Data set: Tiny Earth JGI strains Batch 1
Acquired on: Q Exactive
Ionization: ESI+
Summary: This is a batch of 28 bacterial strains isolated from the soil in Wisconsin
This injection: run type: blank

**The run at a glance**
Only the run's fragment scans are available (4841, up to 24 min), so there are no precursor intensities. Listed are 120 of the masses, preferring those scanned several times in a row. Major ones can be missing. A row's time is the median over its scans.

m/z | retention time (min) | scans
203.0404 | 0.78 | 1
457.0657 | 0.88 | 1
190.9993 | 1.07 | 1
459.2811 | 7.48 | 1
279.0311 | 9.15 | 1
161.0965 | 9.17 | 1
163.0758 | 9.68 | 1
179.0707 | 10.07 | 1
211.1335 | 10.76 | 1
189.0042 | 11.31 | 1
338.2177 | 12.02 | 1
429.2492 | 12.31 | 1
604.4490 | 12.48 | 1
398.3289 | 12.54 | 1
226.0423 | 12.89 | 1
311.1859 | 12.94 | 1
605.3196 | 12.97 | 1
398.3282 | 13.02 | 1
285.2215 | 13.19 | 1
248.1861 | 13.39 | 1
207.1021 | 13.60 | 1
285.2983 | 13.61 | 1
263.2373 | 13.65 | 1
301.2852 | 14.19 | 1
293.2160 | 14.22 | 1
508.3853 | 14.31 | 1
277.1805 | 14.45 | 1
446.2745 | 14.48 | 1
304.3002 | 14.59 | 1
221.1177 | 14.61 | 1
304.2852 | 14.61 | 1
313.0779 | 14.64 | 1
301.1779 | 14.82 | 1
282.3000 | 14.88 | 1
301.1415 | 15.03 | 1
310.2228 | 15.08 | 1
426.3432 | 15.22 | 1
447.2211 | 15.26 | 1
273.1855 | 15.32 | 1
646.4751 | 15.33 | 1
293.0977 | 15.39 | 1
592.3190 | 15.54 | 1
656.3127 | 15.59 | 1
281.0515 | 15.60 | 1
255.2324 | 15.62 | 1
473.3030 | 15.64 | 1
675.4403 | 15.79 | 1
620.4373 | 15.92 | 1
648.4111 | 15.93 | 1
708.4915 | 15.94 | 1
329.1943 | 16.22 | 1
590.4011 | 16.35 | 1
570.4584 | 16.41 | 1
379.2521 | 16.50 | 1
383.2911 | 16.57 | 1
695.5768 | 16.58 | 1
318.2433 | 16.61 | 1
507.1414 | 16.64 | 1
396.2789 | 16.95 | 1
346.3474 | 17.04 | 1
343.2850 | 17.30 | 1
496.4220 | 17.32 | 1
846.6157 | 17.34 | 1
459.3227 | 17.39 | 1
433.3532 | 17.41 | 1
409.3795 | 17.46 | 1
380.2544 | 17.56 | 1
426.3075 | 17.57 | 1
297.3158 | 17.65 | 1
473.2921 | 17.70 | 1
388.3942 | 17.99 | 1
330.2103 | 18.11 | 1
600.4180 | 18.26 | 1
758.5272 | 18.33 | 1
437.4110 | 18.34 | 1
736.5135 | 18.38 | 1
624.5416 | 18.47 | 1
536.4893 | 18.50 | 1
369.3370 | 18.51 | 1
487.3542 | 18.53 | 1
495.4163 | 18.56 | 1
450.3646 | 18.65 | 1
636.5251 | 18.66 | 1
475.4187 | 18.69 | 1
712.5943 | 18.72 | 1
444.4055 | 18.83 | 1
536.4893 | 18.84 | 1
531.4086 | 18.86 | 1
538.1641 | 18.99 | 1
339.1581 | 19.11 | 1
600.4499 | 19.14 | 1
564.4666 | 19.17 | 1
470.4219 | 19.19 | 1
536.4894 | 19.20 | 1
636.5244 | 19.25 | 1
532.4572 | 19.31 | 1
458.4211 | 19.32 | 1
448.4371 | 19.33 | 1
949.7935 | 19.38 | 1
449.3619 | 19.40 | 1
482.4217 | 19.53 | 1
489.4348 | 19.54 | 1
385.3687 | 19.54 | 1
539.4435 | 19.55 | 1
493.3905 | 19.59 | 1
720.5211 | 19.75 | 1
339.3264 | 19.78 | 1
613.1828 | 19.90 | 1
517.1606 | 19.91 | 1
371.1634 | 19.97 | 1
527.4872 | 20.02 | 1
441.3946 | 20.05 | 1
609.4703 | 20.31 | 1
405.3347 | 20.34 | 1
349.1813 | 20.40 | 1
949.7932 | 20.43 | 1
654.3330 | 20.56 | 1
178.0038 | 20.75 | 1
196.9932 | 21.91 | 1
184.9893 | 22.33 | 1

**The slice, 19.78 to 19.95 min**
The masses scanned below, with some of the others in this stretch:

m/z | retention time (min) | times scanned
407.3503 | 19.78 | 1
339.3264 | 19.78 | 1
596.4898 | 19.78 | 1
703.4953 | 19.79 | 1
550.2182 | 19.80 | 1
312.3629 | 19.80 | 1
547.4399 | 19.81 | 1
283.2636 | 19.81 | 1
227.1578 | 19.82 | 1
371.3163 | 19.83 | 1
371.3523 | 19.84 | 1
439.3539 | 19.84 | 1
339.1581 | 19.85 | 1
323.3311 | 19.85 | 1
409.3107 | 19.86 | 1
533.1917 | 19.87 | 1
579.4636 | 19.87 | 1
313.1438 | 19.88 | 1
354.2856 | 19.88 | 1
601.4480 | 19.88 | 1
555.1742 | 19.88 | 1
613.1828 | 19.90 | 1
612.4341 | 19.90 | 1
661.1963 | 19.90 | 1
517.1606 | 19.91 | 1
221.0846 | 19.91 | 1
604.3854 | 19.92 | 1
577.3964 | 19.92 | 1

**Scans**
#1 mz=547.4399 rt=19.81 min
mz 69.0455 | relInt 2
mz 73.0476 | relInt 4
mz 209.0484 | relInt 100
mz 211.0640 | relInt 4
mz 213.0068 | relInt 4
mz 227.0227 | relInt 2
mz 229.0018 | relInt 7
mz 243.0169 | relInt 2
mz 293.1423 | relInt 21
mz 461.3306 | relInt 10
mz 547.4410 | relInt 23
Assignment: Candidate ion formulas, none certain: C33H60N2O2P+ 0.16. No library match.

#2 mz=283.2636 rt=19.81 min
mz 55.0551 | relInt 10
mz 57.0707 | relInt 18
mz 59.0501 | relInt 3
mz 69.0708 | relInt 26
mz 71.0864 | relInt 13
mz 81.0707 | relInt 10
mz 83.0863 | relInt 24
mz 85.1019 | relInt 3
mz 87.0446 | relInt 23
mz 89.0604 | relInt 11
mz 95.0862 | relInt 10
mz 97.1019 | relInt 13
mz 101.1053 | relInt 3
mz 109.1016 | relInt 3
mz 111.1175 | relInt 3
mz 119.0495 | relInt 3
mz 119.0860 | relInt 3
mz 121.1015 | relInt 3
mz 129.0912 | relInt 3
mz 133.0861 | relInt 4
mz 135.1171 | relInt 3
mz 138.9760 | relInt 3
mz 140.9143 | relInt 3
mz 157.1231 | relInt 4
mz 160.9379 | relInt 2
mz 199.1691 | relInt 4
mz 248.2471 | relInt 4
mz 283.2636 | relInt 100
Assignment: The ion is C18H35O2+. Confidence 1.00. Class: Fatty Acyls.
Peak assignments:
- 283.2636 C18H35O2+ precursor
- 157.1231 C9H17O2+
- 135.1171 C10H15+
- 129.0912 C7H13O2+
- 121.1015 C9H13+
- 119.0860 C9H11+
- 111.1175 C8H15+
- 109.1016 C8H13+
- 97.1019 C7H13+
- 95.0862 C7H11+
- 87.0446 C4H7O2+
- 85.1019 C6H13+
- 83.0863 C6H11+
- 81.0707 C6H9+
- 71.0864 C5H11+
- 69.0708 C5H9+
- 59.0501 C3H7O+
- 57.0707 C4H9+
- 55.0551 C4H7+

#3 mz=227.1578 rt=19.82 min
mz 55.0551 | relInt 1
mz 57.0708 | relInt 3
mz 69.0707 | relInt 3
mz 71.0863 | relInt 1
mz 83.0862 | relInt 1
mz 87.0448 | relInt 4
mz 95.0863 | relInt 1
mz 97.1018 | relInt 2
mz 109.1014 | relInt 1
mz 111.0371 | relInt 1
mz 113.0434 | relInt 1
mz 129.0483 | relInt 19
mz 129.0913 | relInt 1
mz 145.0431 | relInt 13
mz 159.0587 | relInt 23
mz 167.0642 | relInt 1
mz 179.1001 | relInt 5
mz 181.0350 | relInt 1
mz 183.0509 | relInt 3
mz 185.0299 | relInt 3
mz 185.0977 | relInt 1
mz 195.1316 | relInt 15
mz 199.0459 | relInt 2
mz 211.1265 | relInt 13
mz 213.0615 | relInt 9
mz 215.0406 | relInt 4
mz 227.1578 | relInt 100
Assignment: Neutral losses: CH4O to 195.1316. Low-mass fragments fit 97.1018 C7H13+, 95.0863 C7H11+, 69.0707 C5H9+, 55.0551 C4H7+. Formula: undetermined. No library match.

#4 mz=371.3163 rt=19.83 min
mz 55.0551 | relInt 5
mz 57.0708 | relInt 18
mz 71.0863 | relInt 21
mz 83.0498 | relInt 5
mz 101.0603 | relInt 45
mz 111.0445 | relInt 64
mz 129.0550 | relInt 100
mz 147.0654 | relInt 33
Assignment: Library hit: Di(2-ethylhexyl) adipate; C22H42O4; [M+H]+; CCCCC(CC)COC(=O)CCCCC(=O)OCC(CC)CCCC. Compound class: Lipids and lipid-like molecules / Fatty Acyls.
Peak assignments:
- 147.0654 C6H11O4+
- 129.0550 C6H9O3+
- 111.0445 C6H7O2+
- 101.0603 C5H9O2+
- 83.0498 C5H7O+
- 71.0863 C5H11+
- 57.0708 C4H9+ from *CCCC
- 55.0551 C4H7+

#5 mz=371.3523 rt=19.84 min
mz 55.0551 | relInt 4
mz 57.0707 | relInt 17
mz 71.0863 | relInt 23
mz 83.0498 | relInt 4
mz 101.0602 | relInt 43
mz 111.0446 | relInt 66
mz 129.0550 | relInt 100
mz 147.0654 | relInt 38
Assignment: Candidate ion formulas, none certain: C23H47O3+ 0.90. Top candidate: [M+H]+ of C23H46O3. Assuming C23H47O3+: peaks explained: 101.0602 C5H9O2+, 83.0498 C5H7O+, 71.0863 C5H11+, 57.0707 C4H9+, 55.0551 C4H7+. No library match.

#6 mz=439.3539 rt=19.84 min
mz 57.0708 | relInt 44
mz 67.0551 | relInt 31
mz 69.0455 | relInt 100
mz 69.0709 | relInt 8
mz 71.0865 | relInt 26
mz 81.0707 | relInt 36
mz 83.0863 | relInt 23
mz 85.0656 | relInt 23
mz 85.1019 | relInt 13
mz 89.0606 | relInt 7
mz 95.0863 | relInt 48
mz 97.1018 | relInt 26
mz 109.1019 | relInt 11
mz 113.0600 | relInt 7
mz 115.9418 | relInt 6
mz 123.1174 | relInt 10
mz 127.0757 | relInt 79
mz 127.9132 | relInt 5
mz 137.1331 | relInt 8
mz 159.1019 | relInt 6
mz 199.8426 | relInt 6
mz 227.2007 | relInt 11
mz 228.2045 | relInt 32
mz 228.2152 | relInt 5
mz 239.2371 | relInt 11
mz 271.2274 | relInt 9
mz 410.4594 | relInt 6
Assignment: Candidate ion formulas, none certain: C25H47N2O4+ 0.78. Top candidate: [M+H]+ of C25H46N2O4. Assuming C25H47N2O4+: fragment formulas: 271.2274 C16H31O3+, 239.2371 C16H31O+, 227.2007 C14H27O2+, 159.1019 C8H15O3+, 137.1331 C10H17+, 127.0757 C7H11O2+, 123.1174 C9H15+, 113.0600 C6H9O2+, 109.1019 C8H13+, 97.1018 C7H13+, 95.0863 C7H11+, 85.1019 C6H13+, 85.0656 C5H9O+, 83.0863 C6H11+, 81.0707 C6H9+, 71.0865 C5H11+, 69.0709 C5H9+, 69.0455 C3H5N2+, 67.0551 C5H7+, 57.0708 C4H9+. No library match.

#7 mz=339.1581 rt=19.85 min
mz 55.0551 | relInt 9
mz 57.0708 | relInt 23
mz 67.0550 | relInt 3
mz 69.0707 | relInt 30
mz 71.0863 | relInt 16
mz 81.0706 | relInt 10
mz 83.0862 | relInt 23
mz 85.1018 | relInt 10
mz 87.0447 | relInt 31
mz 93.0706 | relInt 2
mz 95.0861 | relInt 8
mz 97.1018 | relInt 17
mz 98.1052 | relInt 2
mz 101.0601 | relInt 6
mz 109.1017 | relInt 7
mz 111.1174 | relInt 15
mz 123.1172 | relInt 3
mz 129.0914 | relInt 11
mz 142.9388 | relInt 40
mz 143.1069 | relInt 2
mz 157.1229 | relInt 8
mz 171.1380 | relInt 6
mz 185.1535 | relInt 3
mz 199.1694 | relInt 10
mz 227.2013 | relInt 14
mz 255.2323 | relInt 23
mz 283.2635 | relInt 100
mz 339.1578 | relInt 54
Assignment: Low-mass fragments fit 157.1229 C9H17O2+, 129.0914 C7H13O2+, 111.1174 C8H15+, 109.1017 C8H13+, 101.0601 C5H9O2+, 97.1018 C7H13+, 95.0861 C7H11+, 87.0447 C4H7O2+, 85.1018 C6H13+, 83.0862 C6H11+, 81.0706 C6H9+, 71.0863 C5H11+, 69.0707 C5H9+, 57.0708 C4H9+, 55.0551 C4H7+. Formula: undetermined. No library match.

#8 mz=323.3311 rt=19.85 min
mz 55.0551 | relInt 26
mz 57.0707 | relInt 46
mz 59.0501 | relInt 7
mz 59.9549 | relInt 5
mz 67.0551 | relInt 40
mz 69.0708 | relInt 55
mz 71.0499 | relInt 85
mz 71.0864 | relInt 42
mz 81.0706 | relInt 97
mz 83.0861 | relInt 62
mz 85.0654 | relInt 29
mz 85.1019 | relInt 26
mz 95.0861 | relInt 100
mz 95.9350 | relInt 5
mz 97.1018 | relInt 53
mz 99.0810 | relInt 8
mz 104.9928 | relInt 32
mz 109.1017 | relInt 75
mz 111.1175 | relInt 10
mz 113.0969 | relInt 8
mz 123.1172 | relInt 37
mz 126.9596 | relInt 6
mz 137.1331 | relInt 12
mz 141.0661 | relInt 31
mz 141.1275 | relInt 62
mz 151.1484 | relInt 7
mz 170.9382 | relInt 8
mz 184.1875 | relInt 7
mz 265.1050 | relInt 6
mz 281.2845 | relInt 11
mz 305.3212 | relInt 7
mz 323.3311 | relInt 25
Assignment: The ion is C22H43O+. Confidence 0.99.
Peak assignments:
- 323.3311 C22H43O+ precursor
- 305.3212 C22H41+
- 281.2845 C19H37O+
- 151.1484 C11H19+
- 141.1275 C9H17O+
- 137.1331 C10H17+
- 123.1172 C9H15+
- 113.0969 C7H13O+
- 111.1175 C8H15+
- 109.1017 C8H13+
- 99.0810 C6H11O+
- 97.1018 C7H13+
- 95.0861 C7H11+
- 85.1019 C6H13+
- 85.0654 C5H9O+
- 83.0861 C6H11+
- 81.0706 C6H9+
- 71.0864 C5H11+
- 71.0499 C4H7O+
- 69.0708 C5H9+
- 67.0551 C5H7+
- 59.0501 C3H7O+
- 57.0707 C4H9+
- 55.0551 C4H7+

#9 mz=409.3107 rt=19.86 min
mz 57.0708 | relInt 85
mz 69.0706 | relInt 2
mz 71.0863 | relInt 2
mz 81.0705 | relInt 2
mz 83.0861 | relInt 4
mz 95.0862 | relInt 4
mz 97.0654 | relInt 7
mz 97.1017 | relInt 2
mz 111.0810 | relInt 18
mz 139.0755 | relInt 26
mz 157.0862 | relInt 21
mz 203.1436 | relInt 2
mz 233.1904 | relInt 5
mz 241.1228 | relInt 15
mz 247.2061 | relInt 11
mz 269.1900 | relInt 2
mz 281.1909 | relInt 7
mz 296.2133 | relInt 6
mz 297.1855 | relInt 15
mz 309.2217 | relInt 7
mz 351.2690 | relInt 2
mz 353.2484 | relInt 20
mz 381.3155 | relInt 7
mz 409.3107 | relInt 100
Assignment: Ion C28H41O2+, likely [M+H]+ of C28H40O2; structure open. Confidence 0.76.
Peak assignments:
- 409.3107 C28H41O2+ precursor
- 381.3155 C27H41O+
- 353.2484 C24H33O2+
- 309.2217 C22H29O+
- 297.1855 C20H25O2+
- 281.1909 C20H25O+
- 247.2061 C17H27O+
- 241.1228 C16H17O2+
- 233.1904 C16H25O+
- 139.0755 C8H11O2+
- 111.0810 C7H11O+
- 97.0654 C6H9O+
- 95.0862 C7H11+
- 83.0861 C6H11+
- 57.0708 C4H9+
Candidates for C28H40O2 [M+H]+, with the chance of each:
- CC(C)(C)C1=CC(=C2C=C(C(C)(C)C)C(=O)C(C(C)(C)C)=C2)C=C(C(C)(C)C)C1=O, p=48%
- CC(C)(C)C1=CC(=C2C=C(C(C)(C)C)C=C(C(C)(C)C)C2=O)C(=O)C(C(C)(C)C)=C1, p=8%
- CC(C)(C)C1=CC(=O)C=C(C(C)(C)C)C1=C1C(C(C)(C)C)=CC(=O)C=C1C(C)(C)C, p=5%
- CC(C)(C)C1=CC(=C2C=C(C(C)(C)C)C(=O)C(C(C)(C)C)=C2)C(=O)C(C(C)(C)C)=C1, p=5%
- CC(C)CC1=CC(=C2C=C(C(C)(C)C)C(=O)C(C(C)(C)C)=C2)C=C(CC(C)C)C1=O, p=4%
- other, p=30%

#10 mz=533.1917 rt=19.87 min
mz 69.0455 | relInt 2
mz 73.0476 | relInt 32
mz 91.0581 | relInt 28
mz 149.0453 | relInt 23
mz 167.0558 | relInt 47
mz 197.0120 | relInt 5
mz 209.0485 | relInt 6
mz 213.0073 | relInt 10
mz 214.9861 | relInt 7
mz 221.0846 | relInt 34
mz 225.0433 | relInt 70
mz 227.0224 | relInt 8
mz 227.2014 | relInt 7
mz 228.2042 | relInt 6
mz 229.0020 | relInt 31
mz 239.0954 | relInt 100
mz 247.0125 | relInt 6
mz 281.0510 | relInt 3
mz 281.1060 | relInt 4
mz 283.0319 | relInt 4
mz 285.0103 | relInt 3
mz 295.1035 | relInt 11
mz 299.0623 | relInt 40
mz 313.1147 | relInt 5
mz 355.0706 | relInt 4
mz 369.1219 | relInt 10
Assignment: Likely siloxane background ion. Confidence 0.95.

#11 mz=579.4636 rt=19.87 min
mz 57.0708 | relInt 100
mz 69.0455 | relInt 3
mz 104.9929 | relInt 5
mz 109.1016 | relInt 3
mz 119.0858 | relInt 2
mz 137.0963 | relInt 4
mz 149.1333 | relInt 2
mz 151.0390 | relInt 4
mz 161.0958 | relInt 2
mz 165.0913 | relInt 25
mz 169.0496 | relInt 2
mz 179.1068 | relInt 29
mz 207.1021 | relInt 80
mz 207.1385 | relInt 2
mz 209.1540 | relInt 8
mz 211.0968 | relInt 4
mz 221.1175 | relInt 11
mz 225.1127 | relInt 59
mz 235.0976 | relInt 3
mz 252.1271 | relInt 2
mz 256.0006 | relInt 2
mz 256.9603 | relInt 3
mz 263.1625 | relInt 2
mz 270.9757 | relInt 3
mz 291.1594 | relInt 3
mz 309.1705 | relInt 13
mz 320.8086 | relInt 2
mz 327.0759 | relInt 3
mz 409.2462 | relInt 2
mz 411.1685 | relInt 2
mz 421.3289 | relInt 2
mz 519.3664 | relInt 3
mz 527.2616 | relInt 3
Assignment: Best ion formula, uncertain: C35H63O6+. Confidence 0.68.
Peak assignments:
- 309.1705 C17H25O5+
- 225.1127 C12H17O4+
- 221.1175 C13H17O3+
- 209.1540 C13H21O2+
- 207.1021 C12H15O3+
- 179.1068 C11H15O2+
- 165.0913 C10H13O2+
- 151.0390 C8H7O3+
- 57.0708 C4H9+

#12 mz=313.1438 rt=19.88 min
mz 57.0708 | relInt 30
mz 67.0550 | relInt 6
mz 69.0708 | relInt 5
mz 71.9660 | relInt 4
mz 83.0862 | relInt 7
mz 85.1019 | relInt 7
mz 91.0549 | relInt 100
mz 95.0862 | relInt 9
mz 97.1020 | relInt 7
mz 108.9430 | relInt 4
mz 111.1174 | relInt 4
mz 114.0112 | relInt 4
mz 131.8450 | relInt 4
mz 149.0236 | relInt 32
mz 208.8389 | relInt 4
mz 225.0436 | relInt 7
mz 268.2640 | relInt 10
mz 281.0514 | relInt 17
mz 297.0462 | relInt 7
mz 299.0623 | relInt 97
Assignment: Low-mass fragments fit 97.1020 C7H13+, 95.0862 C7H11+, 91.0549 C7H7+, 85.1019 C6H13+, 83.0862 C6H11+, 67.0550 C5H7+. Formula: undetermined. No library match.

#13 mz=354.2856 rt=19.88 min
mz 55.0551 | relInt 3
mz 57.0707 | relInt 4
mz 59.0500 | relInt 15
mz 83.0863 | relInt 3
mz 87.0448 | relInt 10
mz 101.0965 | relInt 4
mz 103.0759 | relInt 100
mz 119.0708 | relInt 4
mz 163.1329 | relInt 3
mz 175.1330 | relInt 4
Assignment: Ion C17H40NO6+, likely [M+NH4]+ of C17H36O6; structure open. Confidence 0.95. Class: Organooxygen compounds.
Peak assignments:
- 119.0708 C5H11O3+
- 103.0759 C5H11O2+
- 101.0965 C6H13O+
- 87.0448 C4H7O2+
- 59.0500 C3H7O+
Candidates for C17H36O6 [M+NH4]+, with the chance of each:
- CCCCOCCOCCOCOCCOCCOCCCC, p=25%
- other, p=75%

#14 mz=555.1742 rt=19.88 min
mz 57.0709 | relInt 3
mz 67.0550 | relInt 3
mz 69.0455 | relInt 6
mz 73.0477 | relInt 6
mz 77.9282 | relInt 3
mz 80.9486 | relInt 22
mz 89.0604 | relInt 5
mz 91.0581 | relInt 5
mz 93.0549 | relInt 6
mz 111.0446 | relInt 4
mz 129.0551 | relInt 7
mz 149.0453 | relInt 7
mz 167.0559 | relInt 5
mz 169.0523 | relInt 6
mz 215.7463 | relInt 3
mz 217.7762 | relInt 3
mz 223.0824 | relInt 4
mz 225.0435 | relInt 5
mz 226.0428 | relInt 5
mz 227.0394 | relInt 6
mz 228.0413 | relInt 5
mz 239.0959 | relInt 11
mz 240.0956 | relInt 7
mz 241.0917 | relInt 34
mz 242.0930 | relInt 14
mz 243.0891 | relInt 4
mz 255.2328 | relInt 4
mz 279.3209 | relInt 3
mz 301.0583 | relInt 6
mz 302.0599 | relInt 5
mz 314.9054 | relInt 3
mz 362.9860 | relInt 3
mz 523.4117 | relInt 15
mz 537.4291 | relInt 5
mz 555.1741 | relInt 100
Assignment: Low-mass fragments fit 149.0453 C5H9O5+, 129.0551 C6H9O3+, 111.0446 C6H7O2+, 93.0549 C3H9O3+, 89.0604 C4H9O2+, 69.0455 C3H5N2+, 67.0550 C5H7+. Formula: undetermined. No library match.

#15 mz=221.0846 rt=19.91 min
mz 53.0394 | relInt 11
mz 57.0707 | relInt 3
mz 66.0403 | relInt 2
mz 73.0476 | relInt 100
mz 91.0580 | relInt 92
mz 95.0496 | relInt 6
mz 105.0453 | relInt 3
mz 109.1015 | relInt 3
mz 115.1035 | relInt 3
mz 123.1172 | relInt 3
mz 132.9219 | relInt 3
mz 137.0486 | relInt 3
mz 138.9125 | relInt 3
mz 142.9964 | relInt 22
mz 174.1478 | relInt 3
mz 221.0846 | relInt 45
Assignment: Low-mass fragments fit 53.0394 C4H5+. Formula: undetermined. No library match.

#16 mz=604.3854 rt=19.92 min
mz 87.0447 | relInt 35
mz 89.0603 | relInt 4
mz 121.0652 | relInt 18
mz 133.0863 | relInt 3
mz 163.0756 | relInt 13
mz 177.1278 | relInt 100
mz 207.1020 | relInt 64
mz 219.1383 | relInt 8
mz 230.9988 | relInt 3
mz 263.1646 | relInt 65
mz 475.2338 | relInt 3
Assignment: Likely Cc1cc(CCC(=O)OCCOCCOCCOC(=O)CCc2cc(C)c(O)c(C(C)(C)C)c2)cc(C(C)(C)C)c1O (C34H50O8, [M+NH4]+). Confidence 0.72. Class: Benzene and substituted derivatives.
Peak assignments:
- 263.1646 C16H23O3+ from *CCOC(=O)CCc1cc(C)c(O)c(C(C)(C)C)c1
- 219.1383 C14H19O2+ from *C(=O)CCc1cc(C)c(O)c(C(C)(C)C)c1
- 207.1020 C12H15O3+
- 177.1278 C12H17O+ from *Cc1cc(C)c(O)c(C(C)(C)C)c1
- 163.0756 C10H11O2+
- 121.0652 C8H9O+
- 87.0447 C4H7O2+
Candidates for C34H50O8 [M+NH4]+, with the chance of each:
- Cc1cc(CCC(=O)OCCOCCOCCOC(=O)CCc2cc(C)c(O)c(C(C)(C)C)c2)cc(C(C)(C)C)c1O, p=72%
- other, p=28%

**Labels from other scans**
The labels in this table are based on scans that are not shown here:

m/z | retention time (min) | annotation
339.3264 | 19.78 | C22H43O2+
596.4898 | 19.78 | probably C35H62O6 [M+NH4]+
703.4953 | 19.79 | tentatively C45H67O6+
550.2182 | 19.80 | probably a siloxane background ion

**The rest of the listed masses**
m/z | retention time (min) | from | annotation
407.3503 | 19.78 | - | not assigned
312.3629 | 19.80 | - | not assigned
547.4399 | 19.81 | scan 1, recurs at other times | not assigned (perhaps background, or a peak's tail)
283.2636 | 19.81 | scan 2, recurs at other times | C18H35O2+ (perhaps background, or a peak's tail)
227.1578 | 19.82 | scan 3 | not assigned
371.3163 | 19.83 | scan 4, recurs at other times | putatively Di(2-ethylhexyl) adipate, C22H42O4 [M+H]+, usually a lab contaminant (perhaps background, or a peak's tail)
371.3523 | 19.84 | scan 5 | not assigned
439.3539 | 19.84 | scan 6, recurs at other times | not assigned (perhaps background, or a peak's tail)
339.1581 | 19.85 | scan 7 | not assigned
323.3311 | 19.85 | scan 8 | C22H43O+
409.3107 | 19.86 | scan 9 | probably C28H40O2 [M+H]+
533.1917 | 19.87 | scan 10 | probably a siloxane background ion
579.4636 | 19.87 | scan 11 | tentatively C35H63O6+
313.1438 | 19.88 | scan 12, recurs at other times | not assigned (perhaps background, or a peak's tail)
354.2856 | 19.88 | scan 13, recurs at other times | probably C17H36O6 [M+NH4]+ (perhaps background, or a peak's tail)
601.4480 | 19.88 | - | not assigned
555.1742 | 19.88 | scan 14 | not assigned
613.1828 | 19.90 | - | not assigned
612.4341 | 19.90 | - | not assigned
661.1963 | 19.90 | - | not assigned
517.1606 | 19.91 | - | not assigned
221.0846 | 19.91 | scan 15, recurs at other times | not assigned (perhaps background, or a peak's tail)
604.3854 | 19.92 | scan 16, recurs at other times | likely Cc1cc(CCC(=O)OCCOCCOCCOC(=O)CCc2cc(C)c(O)c(C(C)(C)C)c2)cc(C(C)(C)C)c1O, C34H50O8 [M+NH4]+, usually a lab contaminant (perhaps background, or a peak's tail)
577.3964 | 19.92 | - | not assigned